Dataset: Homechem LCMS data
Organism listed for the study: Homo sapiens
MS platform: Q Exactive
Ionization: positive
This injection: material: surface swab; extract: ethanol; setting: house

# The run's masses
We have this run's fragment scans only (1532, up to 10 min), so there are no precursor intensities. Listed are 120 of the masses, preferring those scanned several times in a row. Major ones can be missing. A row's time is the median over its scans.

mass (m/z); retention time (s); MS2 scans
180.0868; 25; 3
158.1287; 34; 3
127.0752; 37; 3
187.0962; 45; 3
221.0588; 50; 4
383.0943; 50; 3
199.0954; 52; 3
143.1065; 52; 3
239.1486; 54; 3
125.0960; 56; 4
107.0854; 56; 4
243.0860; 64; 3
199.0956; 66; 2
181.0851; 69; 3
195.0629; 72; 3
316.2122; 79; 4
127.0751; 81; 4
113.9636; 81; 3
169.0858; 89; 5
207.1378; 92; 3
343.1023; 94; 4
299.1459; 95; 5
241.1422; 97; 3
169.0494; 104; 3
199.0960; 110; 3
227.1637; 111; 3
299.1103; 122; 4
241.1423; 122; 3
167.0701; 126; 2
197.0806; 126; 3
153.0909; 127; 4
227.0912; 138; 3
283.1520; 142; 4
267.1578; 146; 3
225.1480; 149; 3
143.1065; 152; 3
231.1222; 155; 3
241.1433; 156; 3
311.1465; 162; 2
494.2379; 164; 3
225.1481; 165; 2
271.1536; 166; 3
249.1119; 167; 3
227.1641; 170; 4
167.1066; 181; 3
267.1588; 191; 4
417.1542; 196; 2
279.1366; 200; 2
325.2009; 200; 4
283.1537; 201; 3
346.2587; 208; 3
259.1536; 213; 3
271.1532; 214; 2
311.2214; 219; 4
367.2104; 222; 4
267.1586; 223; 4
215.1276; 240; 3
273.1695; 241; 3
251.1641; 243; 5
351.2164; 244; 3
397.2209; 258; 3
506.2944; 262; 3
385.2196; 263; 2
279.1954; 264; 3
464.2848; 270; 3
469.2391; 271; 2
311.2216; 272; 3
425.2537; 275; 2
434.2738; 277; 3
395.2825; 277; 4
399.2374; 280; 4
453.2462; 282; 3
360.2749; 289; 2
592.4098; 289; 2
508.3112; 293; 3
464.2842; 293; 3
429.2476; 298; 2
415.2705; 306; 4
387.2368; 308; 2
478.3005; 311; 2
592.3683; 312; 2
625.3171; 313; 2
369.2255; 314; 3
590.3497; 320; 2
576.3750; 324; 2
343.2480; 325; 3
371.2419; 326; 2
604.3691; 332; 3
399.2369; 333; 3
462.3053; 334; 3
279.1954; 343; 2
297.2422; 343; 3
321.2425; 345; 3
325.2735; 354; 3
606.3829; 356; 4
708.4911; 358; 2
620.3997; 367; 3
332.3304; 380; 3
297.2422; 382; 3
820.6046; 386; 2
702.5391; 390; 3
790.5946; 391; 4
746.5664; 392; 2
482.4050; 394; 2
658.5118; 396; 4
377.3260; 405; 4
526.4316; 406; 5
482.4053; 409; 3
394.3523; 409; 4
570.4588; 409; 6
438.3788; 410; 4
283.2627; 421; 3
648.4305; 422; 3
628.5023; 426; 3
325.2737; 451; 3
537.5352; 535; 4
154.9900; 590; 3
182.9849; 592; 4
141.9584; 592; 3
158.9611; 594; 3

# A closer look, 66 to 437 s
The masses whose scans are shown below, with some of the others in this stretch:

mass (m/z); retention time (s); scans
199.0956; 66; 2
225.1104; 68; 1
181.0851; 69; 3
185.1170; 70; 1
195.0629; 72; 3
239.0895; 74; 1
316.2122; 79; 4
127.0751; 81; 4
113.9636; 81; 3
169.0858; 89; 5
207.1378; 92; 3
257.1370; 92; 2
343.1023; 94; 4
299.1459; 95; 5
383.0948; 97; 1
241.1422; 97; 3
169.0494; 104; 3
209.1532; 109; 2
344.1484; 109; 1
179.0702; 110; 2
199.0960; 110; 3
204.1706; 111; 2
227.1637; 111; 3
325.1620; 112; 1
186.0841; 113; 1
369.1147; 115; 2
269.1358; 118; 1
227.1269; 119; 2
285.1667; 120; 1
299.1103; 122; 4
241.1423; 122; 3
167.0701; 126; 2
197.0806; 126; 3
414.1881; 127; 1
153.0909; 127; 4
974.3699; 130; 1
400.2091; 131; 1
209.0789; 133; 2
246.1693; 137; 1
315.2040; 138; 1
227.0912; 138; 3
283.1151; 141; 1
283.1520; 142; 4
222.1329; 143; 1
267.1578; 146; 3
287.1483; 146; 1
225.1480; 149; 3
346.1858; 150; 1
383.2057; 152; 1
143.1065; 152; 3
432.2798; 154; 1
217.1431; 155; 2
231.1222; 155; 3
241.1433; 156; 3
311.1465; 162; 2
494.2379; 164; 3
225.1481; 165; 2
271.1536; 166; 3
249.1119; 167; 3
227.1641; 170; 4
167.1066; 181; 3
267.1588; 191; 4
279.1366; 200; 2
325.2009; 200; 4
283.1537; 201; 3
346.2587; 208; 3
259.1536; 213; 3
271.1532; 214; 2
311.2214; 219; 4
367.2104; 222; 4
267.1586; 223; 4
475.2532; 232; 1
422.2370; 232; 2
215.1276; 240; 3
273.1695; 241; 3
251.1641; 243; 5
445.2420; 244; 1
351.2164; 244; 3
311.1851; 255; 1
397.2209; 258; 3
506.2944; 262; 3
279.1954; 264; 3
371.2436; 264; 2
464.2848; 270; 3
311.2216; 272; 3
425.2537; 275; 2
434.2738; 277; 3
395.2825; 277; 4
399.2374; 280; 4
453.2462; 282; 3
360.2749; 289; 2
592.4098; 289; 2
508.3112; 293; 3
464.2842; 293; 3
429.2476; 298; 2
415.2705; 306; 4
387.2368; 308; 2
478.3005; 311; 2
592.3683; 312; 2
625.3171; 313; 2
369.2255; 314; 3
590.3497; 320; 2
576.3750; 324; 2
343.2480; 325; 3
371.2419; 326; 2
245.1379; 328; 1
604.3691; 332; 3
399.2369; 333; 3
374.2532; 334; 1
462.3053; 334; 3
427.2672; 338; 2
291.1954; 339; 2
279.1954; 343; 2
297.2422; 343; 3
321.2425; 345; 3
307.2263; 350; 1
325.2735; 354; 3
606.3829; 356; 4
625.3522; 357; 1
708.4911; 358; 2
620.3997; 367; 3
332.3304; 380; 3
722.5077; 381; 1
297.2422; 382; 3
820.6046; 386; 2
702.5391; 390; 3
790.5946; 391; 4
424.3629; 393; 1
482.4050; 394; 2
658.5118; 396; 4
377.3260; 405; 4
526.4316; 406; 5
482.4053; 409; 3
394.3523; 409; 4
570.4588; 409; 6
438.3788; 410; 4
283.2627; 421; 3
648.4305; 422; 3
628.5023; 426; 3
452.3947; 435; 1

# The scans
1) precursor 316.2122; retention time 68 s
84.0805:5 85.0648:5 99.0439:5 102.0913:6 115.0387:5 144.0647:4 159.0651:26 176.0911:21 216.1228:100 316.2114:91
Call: [M+H]+ of C16H29NO5; best candidate, uncertain: COC(=O)CCC(=O)OCCN1C(C)(C)CC(O)CC1(C)C. (p = 0.65).
Ranked candidates for C16H29NO5 [M+H]+: COC(=O)CCC(=O)OCCN1C(C)(C)CC(O)CC1(C)C, p=65% | C=C(CC(=O)OC)OOCCN1C(C)(C)CC(O)CC1(C)C, p=6% | COC(=O)CCC(=O)OCCN1C(C)(C)CCC(O)C1(C)C, p=3% | something else, p=26%
Peak formulas, by exact mass: 84.0805 C5H10N+ | 85.0648 C5H9O+ | 99.0439 C5H7O2+ | 102.0913 C5H12NO+ | 115.0387 C5H7O3+ | 159.0651 C7H11O4+ | 176.0911 C7H14NO4+ | 216.1228 C10H18NO4+ | 316.2114 precursor

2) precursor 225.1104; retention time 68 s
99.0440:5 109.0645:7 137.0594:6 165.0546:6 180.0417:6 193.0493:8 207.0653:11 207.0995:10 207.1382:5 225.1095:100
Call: Ion formula probably C10H18NaO4+. This scan alone may not settle the call. (p = 0.57).
Peak formulas, by exact mass: 99.0440 C5H7O2+ | 109.0645 C7H9O+ | 137.0594 C8H9O2+ | 207.0995 C10H16NaO3+ (H2O lost) | 225.1095 precursor

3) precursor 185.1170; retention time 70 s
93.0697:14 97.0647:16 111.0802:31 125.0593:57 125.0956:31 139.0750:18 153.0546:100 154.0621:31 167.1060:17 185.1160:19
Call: Ion C10H17O3+, likely [M+H]+ of C10H16O3; structure open. (p = 0.83).
Peak formulas, by exact mass: 93.0697 C7H9+ (C3H8O3 lost) | 97.0647 C6H9O+ (C4H8O2 lost) | 111.0802 C7H11O+ (C3H6O2 lost) | 125.0593 C7H9O2+ (C3H8O lost) | 139.0750 C8H11O2+ (C2H6O lost) | 167.1060 C10H15O2+ (H2O lost) | 185.1160 precursor

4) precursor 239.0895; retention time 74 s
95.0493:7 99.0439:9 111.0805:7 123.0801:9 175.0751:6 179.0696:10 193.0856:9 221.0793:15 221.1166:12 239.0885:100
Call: Ion C10H16NaO5+, likely [M+Na]+ of C10H16O5; structure open. This scan alone may not settle the call. (p = 0.82).
Peak formulas, by exact mass: 95.0493 C6H7O+ | 99.0439 C5H7O2+ | 111.0805 C7H11O+ | 179.0696 C10H11O3+ | 239.0885 precursor

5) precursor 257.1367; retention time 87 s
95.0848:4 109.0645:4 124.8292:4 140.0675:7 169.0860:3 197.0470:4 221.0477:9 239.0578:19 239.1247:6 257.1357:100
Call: Ion formula probably C11H22NaO5+. This scan alone may not settle the call.

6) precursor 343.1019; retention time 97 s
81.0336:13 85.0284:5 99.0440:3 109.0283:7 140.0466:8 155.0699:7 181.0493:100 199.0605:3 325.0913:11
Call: [M+H-H2O]+ of C15H20O10; a weak lead is COc1cc(C(=O)OCC2OC(O)C(O)C(O)C2O)cc(OC)c1O or something close to it. (p = 0.59). Likely class: Tannins.
Peak formulas, by exact mass: 81.0336 C5H5O+ | 85.0284 C4H5O2+ | 109.0283 C6H5O2+ | 155.0699 C8H11O3+ | 181.0493 C9H9O4+ | 325.0913 C15H17O8+ (H2O lost)

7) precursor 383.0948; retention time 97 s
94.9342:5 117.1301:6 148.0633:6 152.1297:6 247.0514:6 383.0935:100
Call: Ion formula probably C15H20NaO10+. This scan alone may not settle the call.

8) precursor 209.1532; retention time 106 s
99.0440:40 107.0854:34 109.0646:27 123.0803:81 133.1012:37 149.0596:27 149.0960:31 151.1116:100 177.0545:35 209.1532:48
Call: Ion C13H21O2+, likely [M+H]+ of C13H20O2; structure open. (p = 0.85).
Peak formulas, by exact mass: 99.0440 C5H7O2+ | 107.0854 C8H11+ | 109.0646 C7H9O+ | 133.1012 C10H13+ (C3H8O2 lost) | 149.0960 C10H13O+ (C3H8O lost) | 151.1116 C10H15O+ (C3H6O lost) | 209.1532 precursor

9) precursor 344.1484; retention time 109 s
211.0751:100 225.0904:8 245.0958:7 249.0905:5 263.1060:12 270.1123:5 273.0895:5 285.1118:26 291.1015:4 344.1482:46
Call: Ion formula probably C19H22NO5+. (p = 0.84).
Peak formulas, by exact mass: 211.0751 C14H11O2+ | 225.0904 C15H13O2+ | 245.0958 C18H13O+ | 249.0905 C17H13O2+ | 263.1060 C18H15O2+ | 270.1123 C16H16NO3+ (C3H6O2 lost) | 285.1118 C17H17O4+ (C2H5NO lost) | 291.1015 C19H15O3+ (2 H2O + NH3 lost) | 344.1482 precursor

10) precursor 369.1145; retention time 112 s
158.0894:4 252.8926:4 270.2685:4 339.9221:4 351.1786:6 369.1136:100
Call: Ion formula probably C15H22NaO9+. This scan alone may not settle the call.

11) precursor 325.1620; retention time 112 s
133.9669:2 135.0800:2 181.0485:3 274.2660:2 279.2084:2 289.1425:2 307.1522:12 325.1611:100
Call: Ion C15H26NaO6+, likely [M+Na]+ of C15H26O6; structure open. This scan alone may not settle the call. (p = 0.72).
Ranked candidates for C15H26O6 [M+Na]+: CC(=O)CC1OCC(CC2OC2C(C)C(C)O)C(O)C1O, p=36% | something else, p=64%
Peak formulas, by exact mass: 307.1522 C15H24NaO5+ (H2O lost) | 325.1611 precursor

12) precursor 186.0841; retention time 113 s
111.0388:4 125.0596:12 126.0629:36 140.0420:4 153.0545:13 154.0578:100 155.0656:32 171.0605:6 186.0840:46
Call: The ion is C9H13O4+. What was isolated is the M+1 isotope of that ion.

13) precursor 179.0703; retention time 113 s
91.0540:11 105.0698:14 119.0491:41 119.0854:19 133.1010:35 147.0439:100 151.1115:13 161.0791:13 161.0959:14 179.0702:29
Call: [M+H]+ of C10H10O3; a weak lead is Methyl 4-hydroxycinnamate, COC(=O)C=Cc1ccc(O)cc1 or something close to it. (p = 0.54).
Ranked candidates for C10H10O3 [M+H]+: Methyl 4-hydroxycinnamate, COC(=O)C=Cc1ccc(O)cc1, p=34% | Coniferyl aldehyde, COc1cc(C=CC=O)ccc1O, p=7% | something else, p=59%
Peak formulas, by exact mass: 91.0540 C7H7+ (C3H4O3 lost) | 105.0698 C8H9+ (C2H2O3 lost) | 119.0491 C8H7O+ (C2H4O2 lost) | 147.0439 C9H7O2+ (CH4O lost) | 179.0702 precursor

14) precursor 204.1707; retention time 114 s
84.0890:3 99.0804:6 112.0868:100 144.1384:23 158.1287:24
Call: Ion formula probably C9H22N3O2+. (p = 0.83).
Ranked candidates for C9H21N3O2 [M+H]+: 2-(4,4-diethoxybutyl)guanidine, CCOC(CCCN=C(N)N)OCC, p=42% | something else, p=58%
Peak formulas, by exact mass: 99.0804 C6H11O+ | 112.0868 C5H10N3+ | 144.1384 C8H18NO+ (CH4N2O lost) | 158.1287 C7H16N3O+ (C2H6O lost)

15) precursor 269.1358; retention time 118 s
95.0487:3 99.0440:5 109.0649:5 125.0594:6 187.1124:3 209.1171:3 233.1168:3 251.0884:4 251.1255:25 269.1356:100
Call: Ion formula probably C12H22NaO5+. (p = 0.77).
Peak formulas, by exact mass: 95.0487 C6H7O+ | 99.0440 C5H7O2+ | 109.0649 C7H9O+ | 125.0594 C7H9O2+ | 209.1171 C12H17O3+ | 251.1255 C12H20NaO4+ (H2O lost) | 269.1356 precursor

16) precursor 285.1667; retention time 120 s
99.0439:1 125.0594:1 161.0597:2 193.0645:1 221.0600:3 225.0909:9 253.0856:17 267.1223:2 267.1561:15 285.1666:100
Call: Neutral losses: H2O to 267.1561. No confident formula. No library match.

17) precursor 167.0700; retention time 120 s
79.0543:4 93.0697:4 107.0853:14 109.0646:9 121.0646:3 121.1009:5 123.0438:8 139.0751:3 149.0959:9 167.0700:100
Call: Ion C9H11O3+, likely [M+H]+ of C9H10O3; structure open. (p = 0.84).
Peak formulas, by exact mass: 79.0543 C6H7+ (C3H4O3 lost) | 93.0697 C7H9+ (C2H2O3 lost) | 109.0646 C7H9O+ (C2H2O2 lost) | 121.0646 C8H9O+ (CH2O2 lost) | 123.0438 C7H7O2+ (C2H4O lost) | 139.0751 C8H11O2+ (CO lost) | 167.0700 precursor

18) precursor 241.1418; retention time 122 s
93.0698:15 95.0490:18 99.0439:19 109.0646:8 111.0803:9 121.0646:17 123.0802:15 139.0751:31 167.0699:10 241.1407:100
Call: Fragments with one fitting formula: 121.0646 C8H9O+, 111.0803 C7H11O+, 109.0646 C7H9O+, 99.0439 C5H7O2+, 95.0490 C6H7O+, 93.0698 C7H9+. No confident formula. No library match.

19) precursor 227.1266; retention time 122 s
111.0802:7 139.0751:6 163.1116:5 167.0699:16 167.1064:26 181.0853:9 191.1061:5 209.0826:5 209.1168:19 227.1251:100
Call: Neutral losses: H2O to 209.1168, C2H6O to 181.0853, C2H4O2 to 167.1064, CH2O2 + H2O to 163.1116. Fragments with one fitting formula: 163.1116 C11H15O+, 111.0802 C7H11O+. No confident formula. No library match.

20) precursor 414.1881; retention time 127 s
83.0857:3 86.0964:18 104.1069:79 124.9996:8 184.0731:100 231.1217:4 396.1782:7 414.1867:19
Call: A weak lead: LPC 8:1;O2, C16H32NO9P, [M+H]+. (p = 0.68).
Peak formulas, by exact mass: 86.0964 C5H12N+ | 104.1069 C5H14NO+ | 124.9996 C2H6O4P+ | 184.0731 C5H15NO4P+ | 396.1782 C16H31NO8P+ (H2O lost) | 414.1867 precursor

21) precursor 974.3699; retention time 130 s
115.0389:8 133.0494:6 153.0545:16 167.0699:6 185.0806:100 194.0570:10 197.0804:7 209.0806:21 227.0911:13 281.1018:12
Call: Ion formula probably C40H64NO26+. (p = 0.67).
Peak formulas, by exact mass: 115.0389 C5H7O3+ | 133.0494 C5H9O4+ | 153.0545 C8H9O3+ | 167.0699 C9H11O3+ | 185.0806 C9H13O4+ | 194.0570 C10H10O4+• | 197.0804 C10H13O4+ | 209.0806 C11H13O4+ | 227.0911 C11H15O5+ | 281.1018 C14H17O6+

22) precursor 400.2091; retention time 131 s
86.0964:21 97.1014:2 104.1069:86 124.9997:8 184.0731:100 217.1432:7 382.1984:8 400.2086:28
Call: A weak lead: LPC 8:0;O, C16H34NO8P, [M+H]+. (p = 0.62).
Peak formulas, by exact mass: 86.0964 C5H12N+ | 104.1069 C5H14NO+ | 124.9997 C2H6O4P+ | 184.0731 C5H15NO4P+ | 217.1432 C11H21O4+ | 382.1984 C16H33NO7P+ (H2O lost) | 400.2086 precursor

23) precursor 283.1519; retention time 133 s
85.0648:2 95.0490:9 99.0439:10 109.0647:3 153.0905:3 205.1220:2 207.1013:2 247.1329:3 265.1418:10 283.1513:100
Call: Ion formula probably C13H24NaO5+. This scan alone may not settle the call. (p = 0.75).
Peak formulas, by exact mass: 85.0648 C5H9O+ | 95.0490 C6H7O+ | 99.0439 C5H7O2+ | 109.0647 C7H9O+ | 153.0905 C9H13O2+ | 205.1220 C13H17O2+ | 283.1513 precursor

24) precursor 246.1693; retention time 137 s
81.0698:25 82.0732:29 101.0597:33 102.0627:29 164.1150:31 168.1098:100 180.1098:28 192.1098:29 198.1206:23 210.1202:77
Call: Ion C12H24NO4+, likely [M+NH4]+ of C12H20O4; structure open. Much of the strong signal is not assigned to this ion.

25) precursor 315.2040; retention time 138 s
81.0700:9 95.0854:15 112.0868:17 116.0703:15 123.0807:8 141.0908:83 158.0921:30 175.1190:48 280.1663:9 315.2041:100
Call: Ion C14H27N4O4+, likely [M+H]+ of C14H26N4O4; structure open. (p = 0.76).
Peak formulas, by exact mass: 81.0700 C6H9+ | 95.0854 C7H11+ | 112.0868 C5H10N3+ | 116.0703 C5H10NO2+ | 141.0908 C8H13O2+ | 158.0921 C6H12N3O2+ | 175.1190 C6H15N4O2+ | 280.1663 C14H22N3O3+ (H2O + NH3 lost) | 315.2041 precursor

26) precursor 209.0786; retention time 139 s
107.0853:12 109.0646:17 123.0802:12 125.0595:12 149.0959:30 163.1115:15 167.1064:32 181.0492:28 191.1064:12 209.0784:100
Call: Fragments with one fitting formula: 125.0595 C7H9O2+, 109.0646 C7H9O+, 107.0853 C8H11+. No confident formula. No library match.

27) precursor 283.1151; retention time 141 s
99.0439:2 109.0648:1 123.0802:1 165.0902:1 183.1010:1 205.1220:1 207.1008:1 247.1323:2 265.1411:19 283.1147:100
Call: The ion is C12H20NaO6+. This scan alone may not settle the call.

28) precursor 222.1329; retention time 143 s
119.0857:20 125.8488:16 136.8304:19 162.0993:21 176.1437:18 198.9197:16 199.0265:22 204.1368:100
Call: Ion formula probably C9H20NO5+. Another ion of the same compound would help confirm this.

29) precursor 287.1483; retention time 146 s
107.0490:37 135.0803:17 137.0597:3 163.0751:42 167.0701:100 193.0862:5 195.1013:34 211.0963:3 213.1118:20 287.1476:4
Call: [M+H]+ of C14H22O6; best candidate, uncertain: COc1cc(CCCO)cc(OC)c1OC(CO)CO. (p = 0.67). Likely class: Benzene and substituted derivatives.
Ranked candidates for C14H22O6 [M+H]+: COc1cc(CCCO)cc(OC)c1OC(CO)CO, p=67% | something else, p=33%
Peak formulas, by exact mass: 107.0490 C7H7O+ | 167.0701 C9H11O3+ | 193.0862 C11H13O3+ | 195.1013 C11H15O3+ (C3H8O3 lost) | 213.1118 C11H17O4+ (C3H6O2 lost) | 287.1476 precursor

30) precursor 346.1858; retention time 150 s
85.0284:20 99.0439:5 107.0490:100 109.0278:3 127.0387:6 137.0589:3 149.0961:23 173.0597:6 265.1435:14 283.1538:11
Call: [M+NH4]+ of C16H24O7; a weak lead is Rhododendrin, CC(CCc1ccc(O)cc1)OC1OC(CO)C(O)C(O)C1O or something close to it. (p = 0.57).
Peak formulas, by exact mass: 85.0284 C4H5O2+ | 99.0439 C5H7O2+ | 107.0490 C7H7O+ | 127.0387 C6H7O3+ | 149.0961 C10H13O+ | 173.0597 C11H9O2+ | 265.1435 C15H21O4+ | 283.1538 C15H23O5+ (CH5NO2 lost)

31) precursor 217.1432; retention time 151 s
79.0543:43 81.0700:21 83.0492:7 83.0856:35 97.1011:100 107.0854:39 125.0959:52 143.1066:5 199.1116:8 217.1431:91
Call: A weak lead: MG 8:0;O, C11H22O5, [M+H-H2O]+. (p = 0.71).
Peak formulas, by exact mass: 79.0543 C6H7+ | 81.0700 C6H9+ | 83.0492 C5H7O+ | 83.0856 C6H11+ | 97.1011 C7H13+ | 107.0854 C8H11+ | 143.1066 C8H15O2+ (C3H6O2 lost) | 217.1431 precursor

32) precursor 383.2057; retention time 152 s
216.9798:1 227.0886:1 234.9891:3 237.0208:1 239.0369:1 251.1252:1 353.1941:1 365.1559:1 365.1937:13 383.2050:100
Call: Formula candidates: C14H32N4O6P+, score 0.11. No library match.

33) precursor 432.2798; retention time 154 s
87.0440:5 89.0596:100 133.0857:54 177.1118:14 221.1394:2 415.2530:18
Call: Likely Nonaethylene glycol, OCCOCCOCCOCCOCCOCCOCCOCCOCCO (C18H38O10, [M+NH4]+). (p = 0.88). Likely class: Organooxygen compounds.
Ranked candidates for C18H38O10 [M+NH4]+: Nonaethylene glycol, OCCOCCOCCOCCOCCOCCOCCOCCOCCO, p=88% | something else, p=12%
Peak formulas, by exact mass: 87.0440 C4H7O2+ | 89.0596 C4H9O2+ (piece *CCOCCO) | 133.0857 C6H13O3+ (piece *CCOCCOCCO) | 177.1118 C8H17O4+ (piece *CCOCCOCCOCCO) | 415.2530 C18H39O10+ (NH3 lost)

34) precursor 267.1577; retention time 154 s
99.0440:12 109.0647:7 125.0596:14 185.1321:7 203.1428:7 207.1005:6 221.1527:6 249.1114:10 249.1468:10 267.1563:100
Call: The ion is C13H24NaO4+. This scan alone may not settle the call. (p = 0.91).
Ranked candidates for C13H24O4 [M+Na]+: 6-(1-hydroxybutyl)-2,2,6-trimethyloxane-3-carboxylic acid, CCCC(O)C1(C)CCC(C(=O)O)C(C)(C)O1, p=23% | CC(C)C(O)C1(C)CCC(C(=O)O)C(C)(C)O1, p=8% | COC(=O)C1CCC(C)(C(C)(C)O)OC1(C)C, p=3% | something else, p=66%
Peak formulas, by exact mass: 99.0440 C5H7O2+ | 109.0647 C7H9O+ | 125.0596 C7H9O2+ | 249.1468 C13H22NaO3+ (H2O lost) | 267.1563 precursor

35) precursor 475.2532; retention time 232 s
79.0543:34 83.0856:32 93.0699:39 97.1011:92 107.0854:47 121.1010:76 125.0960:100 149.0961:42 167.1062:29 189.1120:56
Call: Ion formula probably C23H39O10+. Another ion of the same compound would help confirm this. (p = 0.81).
Peak formulas, by exact mass: 79.0543 C6H7+ | 83.0856 C6H11+ | 93.0699 C7H9+ | 97.1011 C7H13+ | 107.0854 C8H11+ | 149.0961 C10H13O+ | 167.1062 C10H15O2+ | 189.1120 C9H17O4+

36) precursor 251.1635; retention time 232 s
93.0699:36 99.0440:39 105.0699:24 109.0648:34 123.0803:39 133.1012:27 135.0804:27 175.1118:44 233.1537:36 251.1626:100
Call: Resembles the [M+H]+ spectrum of 1-methyl-4-(6-methylhept-5-en-2-yl)-2,3-dioxabicyclo[2.2.2]oct-5-ene (CC(C)=CCCC(C)C12C=CC(C)(CC1)OO2, m/z 237.1849); the precursor differs by +O -H2. Likely C15H22O3, observed as [M+H]+. Treat the relationship as a lead only.
Peak formulas, by exact mass: 93.0699 C7H9+ | 99.0440 C5H7O2+ | 105.0699 C8H9+ | 109.0648 C7H9O+ | 133.1012 C10H13+ | 175.1118 C12H15O+ (C3H8O2 lost) | 233.1537 C15H21O2+ (H2O lost) | 251.1626 precursor

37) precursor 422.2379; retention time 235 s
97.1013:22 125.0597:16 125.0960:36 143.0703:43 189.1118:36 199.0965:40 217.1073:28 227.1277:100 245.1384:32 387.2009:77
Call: Ion formula probably C19H36NO9+.
Peak formulas, by exact mass: 97.1013 C7H13+ | 125.0597 C7H9O2+ | 143.0703 C7H11O3+ | 189.1118 C9H17O4+ | 199.0965 C10H15O4+ | 217.1073 C10H17O5+ | 227.1277 C12H19O4+ | 245.1384 C12H21O5+ | 387.2009 C19H31O8+ (H2O + NH3 lost)

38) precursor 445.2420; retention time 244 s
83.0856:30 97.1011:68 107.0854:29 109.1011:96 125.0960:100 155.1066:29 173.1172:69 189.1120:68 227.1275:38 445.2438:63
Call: Ion formula probably C22H37O9+. (p = 0.88).
Peak formulas, by exact mass: 83.0856 C6H11+ | 97.1011 C7H13+ | 107.0854 C8H11+ | 109.1011 C8H13+ | 155.1066 C9H15O2+ | 173.1172 C9H17O3+ | 189.1120 C9H17O4+ | 227.1275 C12H19O4+ | 445.2438 precursor

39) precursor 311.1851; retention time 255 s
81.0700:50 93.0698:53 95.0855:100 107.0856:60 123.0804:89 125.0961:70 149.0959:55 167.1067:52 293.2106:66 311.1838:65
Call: The ion is C17H27O5+. Another ion of the same compound would help confirm this. (p = 0.97).
Peak formulas, by exact mass: 81.0700 C6H9+ | 93.0698 C7H9+ | 95.0855 C7H11+ | 107.0856 C8H11+ | 149.0959 C10H13O+ | 167.1067 C10H15O2+ | 311.1838 precursor

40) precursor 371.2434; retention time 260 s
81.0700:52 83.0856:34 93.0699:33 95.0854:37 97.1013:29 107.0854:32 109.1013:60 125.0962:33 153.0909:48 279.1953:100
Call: Level 3: related to the [M+H]+ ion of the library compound, O=C(O)CCCCCCCCCCC(=O)CCCCC(=O)O, with +C3H4O (+56.0262 Da). Ion C20H35O6+, neutral C20H34O6. Treat the relationship as a lead only.
Peak formulas, by exact mass: 81.0700 C6H9+ | 83.0856 C6H11+ | 93.0699 C7H9+ | 95.0854 C7H11+ | 97.1013 C7H13+ | 107.0854 C8H11+ | 109.1013 C8H13+ | 153.0909 C9H13O2+ | 279.1953 C17H27O3+ (C3H8O3 lost)

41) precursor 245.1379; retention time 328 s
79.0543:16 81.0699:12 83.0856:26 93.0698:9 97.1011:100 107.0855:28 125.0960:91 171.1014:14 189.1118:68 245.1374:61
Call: The ion is C12H21O5+. Possibly formed in the source. (p = 1.00).
Peak formulas, by exact mass: 79.0543 C6H7+ | 81.0699 C6H9+ | 83.0856 C6H11+ | 93.0698 C7H9+ | 97.1011 C7H13+ | 107.0855 C8H11+ | 171.1014 C9H15O3+ (C3H6O2 lost) | 189.1118 C9H17O4+ (C3H4O lost) | 245.1374 precursor

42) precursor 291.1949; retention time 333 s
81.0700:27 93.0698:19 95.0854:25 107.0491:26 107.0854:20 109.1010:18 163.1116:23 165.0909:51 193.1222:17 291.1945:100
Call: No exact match. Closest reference: FA 18:4;O ([M+H-H2O]+ 275.2006), shifted by +15.9949 (+O). Ion formula C18H27O3+. The link is tentative.
Peak formulas, by exact mass: 81.0700 C6H9+ | 93.0698 C7H9+ | 95.0854 C7H11+ | 107.0491 C7H7O+ | 107.0854 C8H11+ | 109.1010 C8H13+ | 163.1116 C11H15O+ | 165.0909 C10H13O2+ | 291.1945 precursor

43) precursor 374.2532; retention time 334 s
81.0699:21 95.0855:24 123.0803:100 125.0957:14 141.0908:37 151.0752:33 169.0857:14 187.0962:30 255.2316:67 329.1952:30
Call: Ion formula probably C19H36NO6+. Another ion of the same compound would help confirm this. (p = 0.77).
Peak formulas, by exact mass: 81.0699 C6H9+ | 95.0855 C7H11+ | 141.0908 C8H13O2+ | 151.0752 C9H11O2+ | 169.0857 C9H13O3+ | 187.0962 C9H15O4+ | 255.2316 C16H31O2+ | 329.1952 C17H29O6+ (C2H7N lost)

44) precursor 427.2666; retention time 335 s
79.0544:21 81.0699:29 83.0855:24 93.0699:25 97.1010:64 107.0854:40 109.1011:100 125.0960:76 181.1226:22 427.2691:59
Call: Formula only (level 4): ion C23H39O7+; adduct uncertain.
Peak formulas, by exact mass: 79.0544 C6H7+ | 81.0699 C6H9+ | 83.0855 C6H11+ | 93.0699 C7H9+ | 97.1010 C7H13+ | 107.0854 C8H11+ | 109.1011 C8H13+ | 181.1226 C11H17O2+ | 427.2691 precursor

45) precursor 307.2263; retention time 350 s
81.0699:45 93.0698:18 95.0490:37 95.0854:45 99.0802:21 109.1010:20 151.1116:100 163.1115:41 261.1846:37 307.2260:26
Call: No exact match. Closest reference: FA 18:3;O ([M+H]+ 295.2268), shifted by +12.0000 (+C). Ion C19H31O3+, neutral C19H30O3. The formula is firmer than the structure.
Peak formulas, by exact mass: 81.0699 C6H9+ | 93.0698 C7H9+ | 95.0490 C6H7O+ | 95.0854 C7H11+ | 99.0802 C6H11O+ | 109.1010 C8H13+ | 151.1116 C10H15O+ | 163.1115 C11H15O+ | 307.2260 precursor

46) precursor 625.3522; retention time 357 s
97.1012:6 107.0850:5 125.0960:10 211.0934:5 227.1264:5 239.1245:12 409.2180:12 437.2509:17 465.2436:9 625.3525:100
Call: Ion C31H54NaO11+, likely [M+Na]+ of C31H54O11; structure open. Another ion of the same compound would help confirm this. (p = 0.92).
Peak formulas, by exact mass: 97.1012 C7H13+ | 107.0850 C8H11+ | 211.0934 C9H16NaO4+ | 239.1245 C11H20NaO4+ | 409.2180 C20H34NaO7+ | 437.2509 C22H38NaO7+ | 465.2436 C23H38NaO8+ | 625.3525 precursor

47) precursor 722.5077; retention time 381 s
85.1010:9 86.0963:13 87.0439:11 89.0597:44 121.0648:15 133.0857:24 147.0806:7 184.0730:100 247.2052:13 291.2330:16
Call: The ion is best explained as C41H73NO7P+.
Peak formulas, by exact mass: 85.1010 C6H13+ | 86.0963 C5H12N+ | 87.0439 C4H7O2+ | 121.0648 C8H9O+ | 147.0806 C10H11O+ | 184.0730 C5H15NO4P+ | 247.2052 C17H27O+

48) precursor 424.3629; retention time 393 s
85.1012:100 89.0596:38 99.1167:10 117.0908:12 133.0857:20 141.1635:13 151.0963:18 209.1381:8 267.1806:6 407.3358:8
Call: Ion C22H50NO6+, likely [M+NH4]+ of C22H46O6; structure open. (p = 0.98). Likely class: Organooxygen compounds.
Ranked candidates for C22H46O6 [M+NH4]+: CCCCCCCCCCOCC(C)OCC(C)OCCOCCOCCO (in silico), p=17% | something else, p=83%
Peak formulas, by exact mass: 85.1012 C6H13+ | 99.1167 C7H15+ | 117.0908 C6H13O2+ | 141.1635 C10H21+ | 151.0963 C6H15O4+ | 209.1381 C9H21O5+ | 267.1806 C12H27O6+ | 407.3358 C22H47O6+ (NH3 lost)

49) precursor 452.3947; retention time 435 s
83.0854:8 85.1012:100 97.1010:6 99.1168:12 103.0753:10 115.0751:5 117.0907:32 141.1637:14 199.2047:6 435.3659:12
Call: Ion C24H54NO6+, likely [M+NH4]+ of C24H50O6; structure open. (p = 0.99). Likely class: Organooxygen compounds.
Ranked candidates for C24H50O6 [M+NH4]+: CCCCCCCCCCOCC(C)OCC(C)OCC(C)OCC(C)OCCO (in silico), p=7% | CCCCCCCCCCOCC(C)OCC(C)OCC(C)OCCOCCOC (in silico), p=7% | something else, p=86%
Peak formulas, by exact mass: 83.0854 C6H11+ | 85.1012 C6H13+ | 97.1010 C7H13+ | 99.1168 C7H15+ | 103.0753 C5H11O2+ | 115.0751 C6H11O2+ | 117.0907 C6H13O2+ | 141.1637 C10H21+ | 199.2047 C13H27O+ | 435.3659 C24H51O6+ (NH3 lost)

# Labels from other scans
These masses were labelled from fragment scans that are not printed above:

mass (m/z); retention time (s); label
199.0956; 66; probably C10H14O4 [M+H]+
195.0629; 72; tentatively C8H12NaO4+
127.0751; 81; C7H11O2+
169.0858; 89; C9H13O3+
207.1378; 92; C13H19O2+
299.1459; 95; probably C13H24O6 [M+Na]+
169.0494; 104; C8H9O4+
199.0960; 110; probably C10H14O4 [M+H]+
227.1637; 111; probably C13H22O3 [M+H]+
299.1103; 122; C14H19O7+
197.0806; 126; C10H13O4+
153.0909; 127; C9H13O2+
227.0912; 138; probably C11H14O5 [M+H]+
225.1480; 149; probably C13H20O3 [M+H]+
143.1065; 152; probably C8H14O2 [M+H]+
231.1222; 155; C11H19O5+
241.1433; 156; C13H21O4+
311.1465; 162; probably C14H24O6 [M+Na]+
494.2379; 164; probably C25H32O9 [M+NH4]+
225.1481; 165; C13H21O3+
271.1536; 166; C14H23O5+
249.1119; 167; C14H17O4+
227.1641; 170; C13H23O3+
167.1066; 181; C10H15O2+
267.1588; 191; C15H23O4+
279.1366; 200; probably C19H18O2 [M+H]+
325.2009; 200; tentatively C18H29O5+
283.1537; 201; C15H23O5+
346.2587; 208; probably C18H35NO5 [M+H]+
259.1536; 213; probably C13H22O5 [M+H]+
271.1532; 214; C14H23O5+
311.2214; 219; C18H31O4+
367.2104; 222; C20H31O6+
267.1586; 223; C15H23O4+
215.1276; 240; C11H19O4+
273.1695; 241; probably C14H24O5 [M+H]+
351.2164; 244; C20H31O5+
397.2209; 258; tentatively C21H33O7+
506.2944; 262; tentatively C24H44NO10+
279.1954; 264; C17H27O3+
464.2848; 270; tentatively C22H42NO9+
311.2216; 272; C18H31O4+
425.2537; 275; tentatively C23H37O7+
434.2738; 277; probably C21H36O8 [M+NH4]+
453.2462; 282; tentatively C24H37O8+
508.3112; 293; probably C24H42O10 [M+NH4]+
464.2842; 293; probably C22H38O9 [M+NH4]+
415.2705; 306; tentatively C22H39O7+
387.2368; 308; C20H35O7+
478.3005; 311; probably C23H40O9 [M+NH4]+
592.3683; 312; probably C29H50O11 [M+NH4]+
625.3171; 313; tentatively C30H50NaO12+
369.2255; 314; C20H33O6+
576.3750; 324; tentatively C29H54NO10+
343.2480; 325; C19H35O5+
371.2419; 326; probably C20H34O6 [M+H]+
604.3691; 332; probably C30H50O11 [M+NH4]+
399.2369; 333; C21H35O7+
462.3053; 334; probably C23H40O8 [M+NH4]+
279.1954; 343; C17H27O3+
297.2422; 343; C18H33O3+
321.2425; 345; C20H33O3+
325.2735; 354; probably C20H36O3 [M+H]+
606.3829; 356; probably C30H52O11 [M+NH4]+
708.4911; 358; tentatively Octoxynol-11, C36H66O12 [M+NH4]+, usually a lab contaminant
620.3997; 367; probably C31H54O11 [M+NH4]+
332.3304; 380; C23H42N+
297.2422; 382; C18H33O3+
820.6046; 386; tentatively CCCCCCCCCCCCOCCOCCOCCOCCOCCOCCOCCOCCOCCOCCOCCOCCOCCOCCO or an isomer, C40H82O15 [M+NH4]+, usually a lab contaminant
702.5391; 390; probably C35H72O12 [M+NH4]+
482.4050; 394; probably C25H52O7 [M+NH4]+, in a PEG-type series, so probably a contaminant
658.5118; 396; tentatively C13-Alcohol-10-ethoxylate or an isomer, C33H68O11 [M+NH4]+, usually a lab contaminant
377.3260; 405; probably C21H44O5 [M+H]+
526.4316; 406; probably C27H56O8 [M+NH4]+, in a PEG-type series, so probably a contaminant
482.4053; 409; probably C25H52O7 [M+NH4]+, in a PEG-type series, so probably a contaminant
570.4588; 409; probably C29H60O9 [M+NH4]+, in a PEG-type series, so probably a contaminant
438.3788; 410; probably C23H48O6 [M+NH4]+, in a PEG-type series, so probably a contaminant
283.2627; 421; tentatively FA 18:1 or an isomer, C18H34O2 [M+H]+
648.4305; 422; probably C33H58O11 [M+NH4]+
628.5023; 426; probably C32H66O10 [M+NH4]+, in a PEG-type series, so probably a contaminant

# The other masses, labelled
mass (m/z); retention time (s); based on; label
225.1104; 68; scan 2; tentatively C10H18NaO4+
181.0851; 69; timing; probably [M+H-H2O]+ of the molecule that gives 199.0956 (C10H14O4)
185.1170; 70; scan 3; probably C10H16O3 [M+H]+
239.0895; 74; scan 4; probably C10H16O5 [M+Na]+
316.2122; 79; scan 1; tentatively COC(=O)CCC(=O)OCCN1C(C)(C)CC(O)CC1(C)C, C16H29NO5 [M+H]+, usually a lab contaminant
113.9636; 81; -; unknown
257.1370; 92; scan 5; tentatively C11H22NaO5+
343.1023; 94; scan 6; tentatively COc1cc(C(=O)OCC2OC(O)C(O)C(O)C2O)cc(OC)c1O or an isomer, C15H20O10 [M+H-H2O]+
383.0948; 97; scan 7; tentatively C15H20NaO10+
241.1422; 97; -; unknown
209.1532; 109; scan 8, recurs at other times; probably C13H20O2 [M+H]+ (perhaps background, or a peak's tail)
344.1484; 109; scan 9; tentatively C19H22NO5+
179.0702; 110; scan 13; tentatively Methyl 4-hydroxycinnamate or an isomer, C10H10O3 [M+H]+
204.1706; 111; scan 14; tentatively C9H22N3O2+
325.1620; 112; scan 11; probably C15H26O6 [M+Na]+
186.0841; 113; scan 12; perhaps an isotope peak of C9H13O4+
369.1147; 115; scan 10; tentatively C15H22NaO9+
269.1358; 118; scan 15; tentatively C12H22NaO5+
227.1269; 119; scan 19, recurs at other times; unknown (perhaps background, or a peak's tail)
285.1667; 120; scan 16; unknown
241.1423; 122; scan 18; unknown
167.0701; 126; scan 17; probably C9H10O3 [M+H]+
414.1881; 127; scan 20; tentatively LPC 8:1;O2, C16H32NO9P [M+H]+
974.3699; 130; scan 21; tentatively C40H64NO26+
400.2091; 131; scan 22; tentatively LPC 8:0;O, C16H34NO8P [M+H]+
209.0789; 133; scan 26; unknown
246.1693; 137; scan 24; probably C12H20O4 [M+NH4]+ (the spectrum may be mixed)
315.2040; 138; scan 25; probably C14H26N4O4 [M+H]+
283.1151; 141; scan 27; probably C12H20NaO6+
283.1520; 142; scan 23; tentatively C13H24NaO5+
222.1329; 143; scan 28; tentatively C9H20NO5+
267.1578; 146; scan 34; probably C13H24NaO4+
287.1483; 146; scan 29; tentatively COc1cc(CCCO)cc(OC)c1OC(CO)CO, C14H22O6 [M+H]+
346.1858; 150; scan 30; tentatively Rhododendrin or an isomer, C16H24O7 [M+NH4]+
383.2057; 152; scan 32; unknown
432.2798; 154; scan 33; likely Nonaethylene glycol, C18H38O10 [M+NH4]+, usually a lab contaminant
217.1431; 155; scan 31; tentatively MG 8:0;O, C11H22O5 [M+H-H2O]+
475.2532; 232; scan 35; tentatively C23H39O10+
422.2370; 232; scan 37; tentatively C19H36NO9+
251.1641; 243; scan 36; probably C15H22O3 [M+H]+
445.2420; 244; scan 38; tentatively C22H37O9+
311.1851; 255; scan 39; probably C17H27O5+
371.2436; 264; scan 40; probably C20H34O6 [M+H]+
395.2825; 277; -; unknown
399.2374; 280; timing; probably [M+H-H2O]+ of the molecule that gives 434.2738 (C21H36O8)
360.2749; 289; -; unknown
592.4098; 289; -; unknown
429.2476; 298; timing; probably [M+H-H2O]+ of the molecule that gives 464.2842 (C22H38O9)
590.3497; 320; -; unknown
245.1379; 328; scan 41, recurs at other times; C12H21O5+ (perhaps background, or a peak's tail)
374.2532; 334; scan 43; tentatively C19H36NO6+
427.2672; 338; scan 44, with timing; probably [M+H-H2O]+ of the molecule that gives 462.3053 (C23H40O8)
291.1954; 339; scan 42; C18H27O3+
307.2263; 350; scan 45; probably C19H30O3 [M+H]+
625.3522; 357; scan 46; probably C31H54O11 [M+Na]+
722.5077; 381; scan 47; C41H73NO7P+
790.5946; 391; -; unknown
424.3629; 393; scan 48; probably C22H46O6 [M+NH4]+, in a PEG-type series, so probably a contaminant
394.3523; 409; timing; probably [M+NH4]+ of the molecule that gives 377.3260 (C21H44O5)
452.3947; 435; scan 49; probably C24H50O6 [M+NH4]+, in a PEG-type series, so probably a contaminant

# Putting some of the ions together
- At 66 s, 2 masses probably come from one molecule, C10H14O4: 199.0956 [M+H]+ and 181.0851 [M+H-H2O]+.
- At 277 s, 2 masses probably come from one molecule, C21H36O8: 434.2738 [M+NH4]+ and 399.2374 [M+H-H2O]+.
- At 293 s, 2 masses probably come from one molecule, C22H38O9: 464.2842 [M+NH4]+ and 429.2476 [M+H-H2O]+.
- At 334 s, 2 masses probably come from one molecule, C23H40O8: 462.3053 [M+NH4]+ and 427.2672 [M+H-H2O]+.
- At 405 s, 2 masses probably come from one molecule, C21H44O5: 377.3260 [M+H]+ and 394.3523 [M+NH4]+.